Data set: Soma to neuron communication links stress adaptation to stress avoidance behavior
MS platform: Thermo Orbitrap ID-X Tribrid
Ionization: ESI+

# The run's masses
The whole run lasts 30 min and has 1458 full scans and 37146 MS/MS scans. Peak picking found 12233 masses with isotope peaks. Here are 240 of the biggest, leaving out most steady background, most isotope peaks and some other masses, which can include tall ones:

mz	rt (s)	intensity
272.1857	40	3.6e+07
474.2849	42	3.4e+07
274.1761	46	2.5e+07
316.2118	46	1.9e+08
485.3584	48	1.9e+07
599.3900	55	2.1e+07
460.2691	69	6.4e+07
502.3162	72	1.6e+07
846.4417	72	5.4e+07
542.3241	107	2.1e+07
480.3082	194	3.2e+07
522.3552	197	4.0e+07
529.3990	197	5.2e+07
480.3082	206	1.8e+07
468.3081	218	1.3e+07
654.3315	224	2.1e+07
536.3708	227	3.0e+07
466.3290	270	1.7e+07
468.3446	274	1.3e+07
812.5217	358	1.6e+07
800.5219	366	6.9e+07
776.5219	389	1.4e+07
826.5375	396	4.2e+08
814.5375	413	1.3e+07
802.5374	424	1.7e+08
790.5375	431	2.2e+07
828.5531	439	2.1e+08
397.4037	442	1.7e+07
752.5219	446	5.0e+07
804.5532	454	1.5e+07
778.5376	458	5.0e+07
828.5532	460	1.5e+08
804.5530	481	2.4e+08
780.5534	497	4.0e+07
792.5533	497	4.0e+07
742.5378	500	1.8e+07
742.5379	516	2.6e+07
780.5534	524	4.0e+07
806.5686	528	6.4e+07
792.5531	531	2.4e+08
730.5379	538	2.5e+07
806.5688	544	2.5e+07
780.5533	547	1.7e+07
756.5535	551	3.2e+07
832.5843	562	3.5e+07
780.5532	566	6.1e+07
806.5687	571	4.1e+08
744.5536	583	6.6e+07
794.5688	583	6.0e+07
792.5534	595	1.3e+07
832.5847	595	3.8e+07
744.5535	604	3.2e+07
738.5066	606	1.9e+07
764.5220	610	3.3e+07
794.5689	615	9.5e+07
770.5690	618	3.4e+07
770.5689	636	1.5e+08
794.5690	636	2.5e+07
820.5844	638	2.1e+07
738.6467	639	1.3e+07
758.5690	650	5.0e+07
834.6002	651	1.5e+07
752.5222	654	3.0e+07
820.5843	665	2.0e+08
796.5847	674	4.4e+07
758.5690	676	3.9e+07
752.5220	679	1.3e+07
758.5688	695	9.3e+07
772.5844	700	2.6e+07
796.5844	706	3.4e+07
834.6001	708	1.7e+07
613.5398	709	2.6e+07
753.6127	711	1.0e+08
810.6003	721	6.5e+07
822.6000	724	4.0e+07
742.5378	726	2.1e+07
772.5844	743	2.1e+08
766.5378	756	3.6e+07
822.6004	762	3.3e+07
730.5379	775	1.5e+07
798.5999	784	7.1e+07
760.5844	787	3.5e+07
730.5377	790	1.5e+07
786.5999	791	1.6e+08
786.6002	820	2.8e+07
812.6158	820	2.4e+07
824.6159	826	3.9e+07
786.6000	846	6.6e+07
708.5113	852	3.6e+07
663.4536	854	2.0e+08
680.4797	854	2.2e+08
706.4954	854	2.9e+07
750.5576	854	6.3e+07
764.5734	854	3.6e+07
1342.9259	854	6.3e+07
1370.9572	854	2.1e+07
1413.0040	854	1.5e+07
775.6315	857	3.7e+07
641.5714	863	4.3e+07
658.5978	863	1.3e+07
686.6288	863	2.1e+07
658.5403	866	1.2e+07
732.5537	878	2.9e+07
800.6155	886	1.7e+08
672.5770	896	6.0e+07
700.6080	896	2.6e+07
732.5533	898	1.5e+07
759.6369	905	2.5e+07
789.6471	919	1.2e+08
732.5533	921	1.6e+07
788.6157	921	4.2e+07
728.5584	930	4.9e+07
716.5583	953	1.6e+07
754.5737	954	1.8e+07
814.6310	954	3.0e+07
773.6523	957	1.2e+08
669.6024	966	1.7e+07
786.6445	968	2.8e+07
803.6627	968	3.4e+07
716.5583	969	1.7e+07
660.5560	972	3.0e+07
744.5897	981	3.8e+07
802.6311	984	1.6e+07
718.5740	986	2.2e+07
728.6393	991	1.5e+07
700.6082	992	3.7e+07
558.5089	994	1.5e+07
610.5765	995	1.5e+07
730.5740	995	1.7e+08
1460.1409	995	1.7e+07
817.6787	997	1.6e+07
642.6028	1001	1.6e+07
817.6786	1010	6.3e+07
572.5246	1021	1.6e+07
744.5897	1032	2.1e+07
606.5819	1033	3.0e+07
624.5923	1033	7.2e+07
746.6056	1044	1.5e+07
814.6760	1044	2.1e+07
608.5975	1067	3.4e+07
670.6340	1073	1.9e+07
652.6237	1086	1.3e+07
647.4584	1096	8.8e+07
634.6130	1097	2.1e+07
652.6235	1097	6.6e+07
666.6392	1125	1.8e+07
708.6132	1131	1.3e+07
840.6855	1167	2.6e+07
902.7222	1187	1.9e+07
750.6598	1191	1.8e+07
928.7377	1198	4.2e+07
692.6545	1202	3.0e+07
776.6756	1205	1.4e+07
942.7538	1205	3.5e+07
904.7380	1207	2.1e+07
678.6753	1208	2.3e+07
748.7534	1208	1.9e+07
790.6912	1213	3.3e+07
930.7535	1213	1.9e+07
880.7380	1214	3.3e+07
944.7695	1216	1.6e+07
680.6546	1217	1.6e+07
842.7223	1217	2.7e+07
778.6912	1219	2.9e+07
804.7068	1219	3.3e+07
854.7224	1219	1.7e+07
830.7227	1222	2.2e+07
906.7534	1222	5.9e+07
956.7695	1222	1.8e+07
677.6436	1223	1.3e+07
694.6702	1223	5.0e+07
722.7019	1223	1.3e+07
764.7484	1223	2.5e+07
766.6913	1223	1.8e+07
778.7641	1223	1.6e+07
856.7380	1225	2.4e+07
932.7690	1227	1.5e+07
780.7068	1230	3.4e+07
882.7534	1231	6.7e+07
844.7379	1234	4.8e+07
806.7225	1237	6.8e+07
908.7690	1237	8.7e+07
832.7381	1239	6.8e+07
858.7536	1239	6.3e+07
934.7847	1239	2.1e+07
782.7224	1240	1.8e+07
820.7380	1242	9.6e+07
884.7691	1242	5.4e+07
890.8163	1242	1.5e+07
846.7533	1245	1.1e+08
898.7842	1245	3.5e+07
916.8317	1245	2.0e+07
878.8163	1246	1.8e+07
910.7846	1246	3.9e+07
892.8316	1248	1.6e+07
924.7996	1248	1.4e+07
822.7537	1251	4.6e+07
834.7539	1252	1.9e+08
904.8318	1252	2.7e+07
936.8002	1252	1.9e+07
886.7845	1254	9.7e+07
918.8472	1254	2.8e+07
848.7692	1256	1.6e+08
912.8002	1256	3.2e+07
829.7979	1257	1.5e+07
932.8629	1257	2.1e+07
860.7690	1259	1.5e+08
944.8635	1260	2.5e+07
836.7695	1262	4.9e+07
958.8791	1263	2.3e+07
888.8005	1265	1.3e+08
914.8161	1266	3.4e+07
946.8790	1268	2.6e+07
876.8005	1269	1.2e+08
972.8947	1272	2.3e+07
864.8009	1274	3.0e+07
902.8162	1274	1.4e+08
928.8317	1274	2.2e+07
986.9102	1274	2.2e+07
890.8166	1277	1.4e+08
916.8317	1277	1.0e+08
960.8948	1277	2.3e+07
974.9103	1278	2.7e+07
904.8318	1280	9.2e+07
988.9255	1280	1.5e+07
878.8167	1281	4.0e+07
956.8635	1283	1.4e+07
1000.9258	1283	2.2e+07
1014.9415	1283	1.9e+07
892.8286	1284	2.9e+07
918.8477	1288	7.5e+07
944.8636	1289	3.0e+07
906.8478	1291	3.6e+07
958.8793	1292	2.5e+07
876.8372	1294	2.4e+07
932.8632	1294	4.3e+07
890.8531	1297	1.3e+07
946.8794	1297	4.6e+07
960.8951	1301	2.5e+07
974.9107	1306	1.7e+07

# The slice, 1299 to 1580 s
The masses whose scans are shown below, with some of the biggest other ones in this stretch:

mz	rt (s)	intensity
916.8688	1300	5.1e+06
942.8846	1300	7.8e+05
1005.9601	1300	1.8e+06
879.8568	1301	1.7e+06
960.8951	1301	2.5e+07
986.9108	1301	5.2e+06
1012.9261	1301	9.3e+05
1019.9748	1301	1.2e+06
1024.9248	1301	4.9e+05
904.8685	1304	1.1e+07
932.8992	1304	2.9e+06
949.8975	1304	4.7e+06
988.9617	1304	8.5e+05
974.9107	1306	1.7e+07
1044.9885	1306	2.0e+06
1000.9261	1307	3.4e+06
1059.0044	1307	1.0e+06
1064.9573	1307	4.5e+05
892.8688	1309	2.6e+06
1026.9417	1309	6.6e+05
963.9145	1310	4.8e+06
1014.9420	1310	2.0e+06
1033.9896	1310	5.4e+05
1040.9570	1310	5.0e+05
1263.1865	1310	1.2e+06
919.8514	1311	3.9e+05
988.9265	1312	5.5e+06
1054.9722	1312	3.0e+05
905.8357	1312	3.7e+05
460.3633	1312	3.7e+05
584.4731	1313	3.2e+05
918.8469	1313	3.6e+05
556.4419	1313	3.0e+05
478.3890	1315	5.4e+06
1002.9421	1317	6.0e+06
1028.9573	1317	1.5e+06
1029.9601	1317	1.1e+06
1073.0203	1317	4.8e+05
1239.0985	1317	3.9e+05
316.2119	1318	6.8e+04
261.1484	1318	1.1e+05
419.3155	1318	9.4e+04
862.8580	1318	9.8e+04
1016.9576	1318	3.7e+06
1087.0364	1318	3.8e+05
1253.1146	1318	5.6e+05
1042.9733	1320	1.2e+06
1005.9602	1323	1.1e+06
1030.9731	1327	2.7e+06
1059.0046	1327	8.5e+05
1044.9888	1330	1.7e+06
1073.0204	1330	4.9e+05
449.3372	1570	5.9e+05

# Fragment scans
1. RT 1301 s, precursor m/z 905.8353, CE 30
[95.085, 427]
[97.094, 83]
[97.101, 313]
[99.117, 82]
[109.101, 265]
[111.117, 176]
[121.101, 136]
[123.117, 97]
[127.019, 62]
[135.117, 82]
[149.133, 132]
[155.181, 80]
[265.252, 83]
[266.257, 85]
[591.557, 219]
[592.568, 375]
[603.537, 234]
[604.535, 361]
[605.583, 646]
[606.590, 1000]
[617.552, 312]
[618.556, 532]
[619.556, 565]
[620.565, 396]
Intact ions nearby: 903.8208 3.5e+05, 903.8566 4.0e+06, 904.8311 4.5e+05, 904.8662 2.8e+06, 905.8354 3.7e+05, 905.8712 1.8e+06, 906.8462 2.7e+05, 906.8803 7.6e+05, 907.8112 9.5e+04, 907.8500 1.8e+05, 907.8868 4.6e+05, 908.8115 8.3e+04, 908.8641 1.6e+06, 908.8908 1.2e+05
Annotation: Ion formula probably C57H110NO6+. What was isolated is the M+1 isotope of that ion. The spectrum may be mixed.

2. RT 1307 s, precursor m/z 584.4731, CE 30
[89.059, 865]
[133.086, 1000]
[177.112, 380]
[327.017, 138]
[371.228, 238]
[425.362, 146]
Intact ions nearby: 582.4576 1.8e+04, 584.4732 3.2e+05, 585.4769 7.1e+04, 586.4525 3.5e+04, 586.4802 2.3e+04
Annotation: [M+NH4]+ of C30H62O9; a weak lead is CCCCCCCCCCCCCCOCCOCCOCCOCCOCCOCCOCCOCCO or something close to it. Likely class: Organooxygen compounds.
Annotated peaks:
371.228 = C16H35O9+
177.112 = C8H17O4+
133.086 = C6H13O3+
89.059 = C4H9O2+

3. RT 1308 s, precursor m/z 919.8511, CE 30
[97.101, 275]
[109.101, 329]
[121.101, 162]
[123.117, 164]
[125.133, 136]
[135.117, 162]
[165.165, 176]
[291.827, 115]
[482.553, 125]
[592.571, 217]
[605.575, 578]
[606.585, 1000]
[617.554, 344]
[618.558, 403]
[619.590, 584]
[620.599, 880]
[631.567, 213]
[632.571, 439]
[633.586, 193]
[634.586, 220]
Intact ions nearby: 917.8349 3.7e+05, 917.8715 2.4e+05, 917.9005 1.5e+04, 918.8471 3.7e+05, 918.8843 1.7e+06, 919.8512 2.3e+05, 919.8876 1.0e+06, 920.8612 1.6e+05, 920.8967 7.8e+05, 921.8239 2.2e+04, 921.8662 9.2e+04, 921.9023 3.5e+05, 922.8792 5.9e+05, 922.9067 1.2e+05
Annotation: Ion formula C58H112NO6+; adduct and structure open. Likely class: Glycerolipids. What was isolated is the M+1 isotope of that ion. The spectrum may be mixed.

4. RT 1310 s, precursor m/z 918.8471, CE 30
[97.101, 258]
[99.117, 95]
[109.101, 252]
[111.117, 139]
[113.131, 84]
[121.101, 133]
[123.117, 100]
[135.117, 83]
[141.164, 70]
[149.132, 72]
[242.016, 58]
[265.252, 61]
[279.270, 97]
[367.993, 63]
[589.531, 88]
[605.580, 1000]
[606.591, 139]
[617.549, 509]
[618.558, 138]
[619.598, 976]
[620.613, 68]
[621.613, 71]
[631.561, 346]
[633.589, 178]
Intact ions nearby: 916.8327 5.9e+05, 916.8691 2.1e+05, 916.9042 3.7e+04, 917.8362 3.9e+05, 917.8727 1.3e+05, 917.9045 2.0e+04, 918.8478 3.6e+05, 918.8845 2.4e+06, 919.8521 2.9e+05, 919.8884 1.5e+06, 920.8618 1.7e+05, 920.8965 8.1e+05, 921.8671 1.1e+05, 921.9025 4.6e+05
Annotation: Ion formula probably C58H112NO6+. The spectrum may be mixed.

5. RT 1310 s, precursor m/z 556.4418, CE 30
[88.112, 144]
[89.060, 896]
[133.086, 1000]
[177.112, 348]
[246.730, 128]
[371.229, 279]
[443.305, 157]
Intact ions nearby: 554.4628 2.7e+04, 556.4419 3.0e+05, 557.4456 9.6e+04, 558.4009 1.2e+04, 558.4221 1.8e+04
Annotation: Likely Octaethylene glycol monododecyl ether, CCCCCCCCCCCCOCCOCCOCCOCCOCCOCCOCCOCCO or a close isomer (C28H58O9, [M+NH4]+). Likely class: Organooxygen compounds.
Annotated peaks:
177.112 = C8H17O4+
133.086 = C6H13O3+
89.060 = C4H9O2+

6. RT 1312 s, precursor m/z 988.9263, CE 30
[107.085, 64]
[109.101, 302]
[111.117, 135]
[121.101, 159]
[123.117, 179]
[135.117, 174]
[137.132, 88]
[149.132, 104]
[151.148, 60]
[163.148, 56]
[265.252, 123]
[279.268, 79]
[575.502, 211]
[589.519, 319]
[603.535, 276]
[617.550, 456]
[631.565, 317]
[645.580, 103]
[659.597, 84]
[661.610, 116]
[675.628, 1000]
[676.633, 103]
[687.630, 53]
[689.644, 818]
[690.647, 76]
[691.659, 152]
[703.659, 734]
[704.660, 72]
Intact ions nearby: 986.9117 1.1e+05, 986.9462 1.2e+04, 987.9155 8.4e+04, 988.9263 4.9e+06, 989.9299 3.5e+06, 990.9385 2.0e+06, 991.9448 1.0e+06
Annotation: Lipid: TG 60:2 (C63H118O6, [M+NH4]+).
Annotated peaks:
703.659 = C46H87O4+
691.659 = C45H87O4+
689.644 = C45H85O4+
675.628 = C44H83O4+
661.610 = C43H81O4+
659.597 = C43H79O4+
645.580 = C42H77O4+
631.565 = C41H75O4+
617.550 = C40H73O4+
603.535 = C39H71O4+
589.519 = C38H69O4+
575.502 = C37H67O4+
279.268 = C19H35O+
265.252 = C18H33O+
163.148 = C12H19+
151.148 = C11H19+
149.132 = C11H17+
137.132 = C10H17+
135.117 = C10H15+
123.117 = C9H15+
121.101 = C9H13+
111.117 = C8H15+
109.101 = C8H13+
107.085 = C8H11+

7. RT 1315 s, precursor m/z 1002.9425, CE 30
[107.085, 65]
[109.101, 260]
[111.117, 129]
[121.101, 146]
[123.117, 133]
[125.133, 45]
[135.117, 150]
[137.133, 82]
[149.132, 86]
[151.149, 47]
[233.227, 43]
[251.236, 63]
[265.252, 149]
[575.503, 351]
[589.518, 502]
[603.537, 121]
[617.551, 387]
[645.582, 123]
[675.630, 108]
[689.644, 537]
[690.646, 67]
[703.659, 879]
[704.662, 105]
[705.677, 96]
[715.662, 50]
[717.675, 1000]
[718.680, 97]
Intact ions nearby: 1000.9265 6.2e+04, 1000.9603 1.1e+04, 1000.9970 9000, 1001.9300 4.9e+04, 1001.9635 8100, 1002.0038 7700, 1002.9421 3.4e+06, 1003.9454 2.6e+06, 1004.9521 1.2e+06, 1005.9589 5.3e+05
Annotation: [M+NH4]+ of TG 61:2, C64H120O6 (rule-based lipid annotation).
Annotated peaks:
717.675 = C47H89O4+
703.659 = C46H87O4+
689.644 = C45H85O4+
645.582 = C42H77O4+
617.551 = C40H73O4+
589.518 = C38H69O4+
575.503 = C37H67O4+
265.252 = C18H33O+
251.236 = C17H31O+
233.227 = C17H29+
151.149 = C11H19+
149.132 = C11H17+
137.133 = C10H17+
135.117 = C10H15+
125.133 = C9H17+
123.117 = C9H15+
121.101 = C9H13+
111.117 = C8H15+
109.101 = C8H13+
107.085 = C8H11+

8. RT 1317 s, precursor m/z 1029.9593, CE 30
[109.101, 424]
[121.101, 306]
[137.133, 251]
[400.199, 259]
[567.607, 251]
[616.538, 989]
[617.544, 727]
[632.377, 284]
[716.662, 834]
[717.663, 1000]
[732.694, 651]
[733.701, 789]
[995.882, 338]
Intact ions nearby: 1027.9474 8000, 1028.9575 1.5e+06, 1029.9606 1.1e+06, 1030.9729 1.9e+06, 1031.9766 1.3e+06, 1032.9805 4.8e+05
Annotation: Ion formula probably C66H126NO6+. What was isolated is the M+1 isotope of that ion.

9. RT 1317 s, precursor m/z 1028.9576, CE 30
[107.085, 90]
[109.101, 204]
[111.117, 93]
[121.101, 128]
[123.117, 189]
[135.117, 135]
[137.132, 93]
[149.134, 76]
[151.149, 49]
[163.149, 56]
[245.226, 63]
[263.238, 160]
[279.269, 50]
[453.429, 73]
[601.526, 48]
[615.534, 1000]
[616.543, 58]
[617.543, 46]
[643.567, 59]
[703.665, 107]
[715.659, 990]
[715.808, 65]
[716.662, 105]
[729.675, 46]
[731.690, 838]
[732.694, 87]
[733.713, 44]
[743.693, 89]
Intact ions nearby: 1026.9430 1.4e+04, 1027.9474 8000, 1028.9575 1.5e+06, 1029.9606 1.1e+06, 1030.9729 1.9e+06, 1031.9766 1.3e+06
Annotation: Ion formula probably C66H126NO6+.
Annotated peaks:
731.690 = C48H91O4+
729.675 = C48H89O4+
715.659 = C47H87O4+
643.567 = C42H75O4+
615.534 = C40H71O4+
453.429 = C29H57O3+
245.226 = C18H29+
137.132 = C10H17+
135.117 = C10H15+
123.117 = C9H15+
121.101 = C9H13+
111.117 = C8H15+
109.101 = C8H13+
107.085 = C8H11+

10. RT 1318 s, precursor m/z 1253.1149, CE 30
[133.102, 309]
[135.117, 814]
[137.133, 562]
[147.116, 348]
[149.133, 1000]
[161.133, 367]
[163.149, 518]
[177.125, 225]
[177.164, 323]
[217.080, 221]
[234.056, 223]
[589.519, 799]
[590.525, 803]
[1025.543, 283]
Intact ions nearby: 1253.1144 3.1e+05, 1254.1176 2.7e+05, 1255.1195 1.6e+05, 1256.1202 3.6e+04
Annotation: By mass alone: 147.116 C11H15+, 137.133 C10H17+, 135.117 C10H15+.

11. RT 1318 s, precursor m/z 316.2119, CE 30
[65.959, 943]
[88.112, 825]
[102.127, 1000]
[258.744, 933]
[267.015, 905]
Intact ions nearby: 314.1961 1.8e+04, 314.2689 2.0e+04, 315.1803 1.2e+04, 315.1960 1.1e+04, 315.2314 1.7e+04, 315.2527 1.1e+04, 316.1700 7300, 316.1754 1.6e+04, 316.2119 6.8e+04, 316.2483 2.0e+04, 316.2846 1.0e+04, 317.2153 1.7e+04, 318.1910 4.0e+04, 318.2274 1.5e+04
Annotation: Ion formula probably C16H30NO5+. A better scan would help confirm this. Some main peaks are unassigned, so the spectrum may be mixed.

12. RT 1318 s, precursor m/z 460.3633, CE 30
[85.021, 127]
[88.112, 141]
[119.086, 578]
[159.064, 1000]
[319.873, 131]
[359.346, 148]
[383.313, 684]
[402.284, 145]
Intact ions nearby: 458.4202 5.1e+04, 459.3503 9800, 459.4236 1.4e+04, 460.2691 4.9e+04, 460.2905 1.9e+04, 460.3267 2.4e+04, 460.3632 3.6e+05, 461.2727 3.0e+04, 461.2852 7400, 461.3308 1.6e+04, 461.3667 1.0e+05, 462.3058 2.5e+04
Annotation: Ion formula probably C25H50NO6+.
Annotated peaks:
402.284 = C21H40NO6+ loss of C4H10
159.064 = C7H11O4+
119.086 = C9H11+

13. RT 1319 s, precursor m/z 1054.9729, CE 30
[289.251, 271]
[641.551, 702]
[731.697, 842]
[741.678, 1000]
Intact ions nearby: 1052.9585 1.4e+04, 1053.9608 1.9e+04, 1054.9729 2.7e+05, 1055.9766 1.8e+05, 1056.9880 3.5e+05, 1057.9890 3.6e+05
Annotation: Ion formula C68H128NO6+; adduct and structure open.

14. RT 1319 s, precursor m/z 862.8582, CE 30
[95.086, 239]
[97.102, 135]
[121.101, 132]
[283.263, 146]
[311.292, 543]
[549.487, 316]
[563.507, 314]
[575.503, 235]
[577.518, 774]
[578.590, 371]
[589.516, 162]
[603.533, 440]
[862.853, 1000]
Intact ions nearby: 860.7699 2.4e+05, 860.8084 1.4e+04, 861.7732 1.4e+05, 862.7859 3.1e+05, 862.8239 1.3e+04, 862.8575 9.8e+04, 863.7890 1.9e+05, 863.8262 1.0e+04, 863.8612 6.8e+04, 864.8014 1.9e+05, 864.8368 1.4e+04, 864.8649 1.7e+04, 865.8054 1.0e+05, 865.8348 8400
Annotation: By mass alone: 121.101 C9H13+, 95.086 C7H11+. The spectrum may be mixed.

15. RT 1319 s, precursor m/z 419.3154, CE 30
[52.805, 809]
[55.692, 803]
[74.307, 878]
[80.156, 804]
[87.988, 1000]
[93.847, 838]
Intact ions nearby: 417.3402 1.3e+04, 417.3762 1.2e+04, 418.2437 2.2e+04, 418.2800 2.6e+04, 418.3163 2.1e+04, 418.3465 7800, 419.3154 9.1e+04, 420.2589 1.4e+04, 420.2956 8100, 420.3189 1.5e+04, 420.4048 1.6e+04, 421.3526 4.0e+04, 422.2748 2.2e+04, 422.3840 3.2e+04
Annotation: Ion formula C26H43O4+; adduct and structure open. A better scan would help confirm this. Some main peaks are unassigned, so the spectrum may be mixed.

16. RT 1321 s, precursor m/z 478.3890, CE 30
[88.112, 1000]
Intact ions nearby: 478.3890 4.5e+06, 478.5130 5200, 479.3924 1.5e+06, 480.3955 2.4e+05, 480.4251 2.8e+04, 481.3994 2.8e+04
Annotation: Ion formula C29H52NO4+; adduct and structure open. Likely class: Steroids and steroid derivatives.
Annotated peaks:
88.112 = C5H14N+

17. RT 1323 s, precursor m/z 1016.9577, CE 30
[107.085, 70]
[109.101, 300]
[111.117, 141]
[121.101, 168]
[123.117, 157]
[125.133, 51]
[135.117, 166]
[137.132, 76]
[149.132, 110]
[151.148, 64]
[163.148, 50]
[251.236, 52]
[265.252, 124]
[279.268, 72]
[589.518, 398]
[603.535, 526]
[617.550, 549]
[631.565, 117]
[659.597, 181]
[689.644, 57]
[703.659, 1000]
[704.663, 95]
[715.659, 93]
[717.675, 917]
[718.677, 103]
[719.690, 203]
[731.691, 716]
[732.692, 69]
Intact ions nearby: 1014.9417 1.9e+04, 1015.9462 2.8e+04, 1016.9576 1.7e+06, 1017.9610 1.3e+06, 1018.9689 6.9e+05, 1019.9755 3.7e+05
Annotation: triacylglycerol; TG 62:2; C65H122O6; [M+NH4]+.
Annotated peaks:
731.691 = C48H91O4+
719.690 = C47H91O4+
717.675 = C47H89O4+
715.659 = C47H87O4+
703.659 = C46H87O4+
689.644 = C45H85O4+
659.597 = C43H79O4+
631.565 = C41H75O4+
617.550 = C40H73O4+
603.535 = C39H71O4+
589.518 = C38H69O4+
279.268 = C19H35O+
265.252 = C18H33O+
251.236 = C17H31O+
163.148 = C12H19+
151.148 = C11H19+
149.132 = C11H17+
137.132 = C10H17+
135.117 = C10H15+
125.133 = C9H17+
123.117 = C9H15+
121.101 = C9H13+
111.117 = C8H15+
109.101 = C8H13+
107.085 = C8H11+

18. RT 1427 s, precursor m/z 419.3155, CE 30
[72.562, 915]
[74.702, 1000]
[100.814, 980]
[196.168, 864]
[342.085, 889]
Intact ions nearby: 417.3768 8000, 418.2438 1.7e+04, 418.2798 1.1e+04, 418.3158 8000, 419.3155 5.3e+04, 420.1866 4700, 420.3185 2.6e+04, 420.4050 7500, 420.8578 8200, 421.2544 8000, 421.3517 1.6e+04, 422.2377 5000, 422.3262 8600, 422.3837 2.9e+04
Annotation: Ion formula probably C26H43O4+. A better scan would help confirm this. Some main peaks are unassigned, so the spectrum may be mixed.

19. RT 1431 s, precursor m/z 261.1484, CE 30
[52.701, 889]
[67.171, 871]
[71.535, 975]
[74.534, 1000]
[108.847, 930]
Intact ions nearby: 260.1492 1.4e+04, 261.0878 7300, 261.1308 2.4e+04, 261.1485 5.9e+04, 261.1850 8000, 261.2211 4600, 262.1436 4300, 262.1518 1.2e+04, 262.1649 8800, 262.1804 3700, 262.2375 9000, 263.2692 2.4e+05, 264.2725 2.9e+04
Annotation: Ion formula C16H21O3+; adduct and structure open. This ion alone may not settle the call. Some main peaks are unassigned, so the spectrum may be mixed.

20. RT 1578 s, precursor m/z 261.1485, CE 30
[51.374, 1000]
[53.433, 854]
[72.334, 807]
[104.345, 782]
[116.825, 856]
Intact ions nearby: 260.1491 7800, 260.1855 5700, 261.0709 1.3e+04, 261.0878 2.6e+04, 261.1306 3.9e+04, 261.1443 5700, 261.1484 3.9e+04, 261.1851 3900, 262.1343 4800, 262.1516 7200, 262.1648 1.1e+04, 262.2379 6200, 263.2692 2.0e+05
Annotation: Ion formula C16H21O3+; adduct and structure open. This ion alone may not settle the call. Some main peaks are unassigned, so the spectrum may be mixed. The spectrum may be mixed.

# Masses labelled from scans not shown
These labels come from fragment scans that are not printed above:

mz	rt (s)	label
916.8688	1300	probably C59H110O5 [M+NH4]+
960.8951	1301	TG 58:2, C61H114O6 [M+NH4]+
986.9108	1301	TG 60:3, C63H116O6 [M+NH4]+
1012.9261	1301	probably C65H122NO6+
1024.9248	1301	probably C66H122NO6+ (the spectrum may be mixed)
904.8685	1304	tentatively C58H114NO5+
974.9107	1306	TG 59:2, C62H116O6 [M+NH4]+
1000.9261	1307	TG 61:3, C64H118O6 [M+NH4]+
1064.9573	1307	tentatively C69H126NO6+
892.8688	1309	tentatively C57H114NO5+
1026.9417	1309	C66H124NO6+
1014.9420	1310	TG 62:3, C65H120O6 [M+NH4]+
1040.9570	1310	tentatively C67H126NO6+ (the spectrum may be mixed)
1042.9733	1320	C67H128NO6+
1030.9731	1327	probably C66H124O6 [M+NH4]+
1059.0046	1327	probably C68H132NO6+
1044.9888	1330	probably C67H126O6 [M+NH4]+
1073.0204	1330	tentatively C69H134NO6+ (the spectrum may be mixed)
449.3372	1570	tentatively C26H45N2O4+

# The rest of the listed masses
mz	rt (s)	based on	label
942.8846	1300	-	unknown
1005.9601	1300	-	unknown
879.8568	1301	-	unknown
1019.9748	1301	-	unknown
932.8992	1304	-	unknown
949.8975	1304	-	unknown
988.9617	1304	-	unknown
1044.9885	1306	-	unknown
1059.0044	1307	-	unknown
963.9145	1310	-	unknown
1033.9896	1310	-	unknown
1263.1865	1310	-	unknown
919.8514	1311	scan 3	perhaps an isotope peak of C58H112NO6+
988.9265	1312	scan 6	TG 60:2, C63H118O6 [M+NH4]+
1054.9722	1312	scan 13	probably C68H128NO6+
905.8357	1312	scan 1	perhaps an isotope peak of C57H110NO6+
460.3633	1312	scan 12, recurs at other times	tentatively C25H50NO6+ (perhaps background, or a peak's tail)
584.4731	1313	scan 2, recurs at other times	tentatively CCCCCCCCCCCCCCOCCOCCOCCOCCOCCOCCOCCOCCO or an isomer, C30H62O9 [M+NH4]+, usually a lab contaminant (perhaps background, or a peak's tail)
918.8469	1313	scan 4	tentatively C58H112NO6+ (the spectrum may be mixed)
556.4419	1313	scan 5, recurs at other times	likely Octaethylene glycol monododecyl ether or an isomer, C28H58O9 [M+NH4]+, usually a lab contaminant (perhaps background, or a peak's tail)
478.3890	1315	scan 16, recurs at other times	C29H52NO4+ (perhaps background, or a peak's tail)
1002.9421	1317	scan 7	TG 61:2, C64H120O6 [M+NH4]+
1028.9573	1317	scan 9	tentatively C66H126NO6+
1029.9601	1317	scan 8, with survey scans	probably an isotope peak of 1028.9573
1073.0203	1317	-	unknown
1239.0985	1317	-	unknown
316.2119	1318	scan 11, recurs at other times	tentatively C16H30NO5+ (the spectrum may be mixed) (perhaps background, or a peak's tail)
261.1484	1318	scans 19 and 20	probably C16H21O3+ (the spectrum may be mixed)
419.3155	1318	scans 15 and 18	probably C26H43O4+ (the spectrum may be mixed)
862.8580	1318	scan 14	unknown
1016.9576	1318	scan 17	TG 62:2, C65H122O6 [M+NH4]+
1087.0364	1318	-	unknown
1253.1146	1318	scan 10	unknown
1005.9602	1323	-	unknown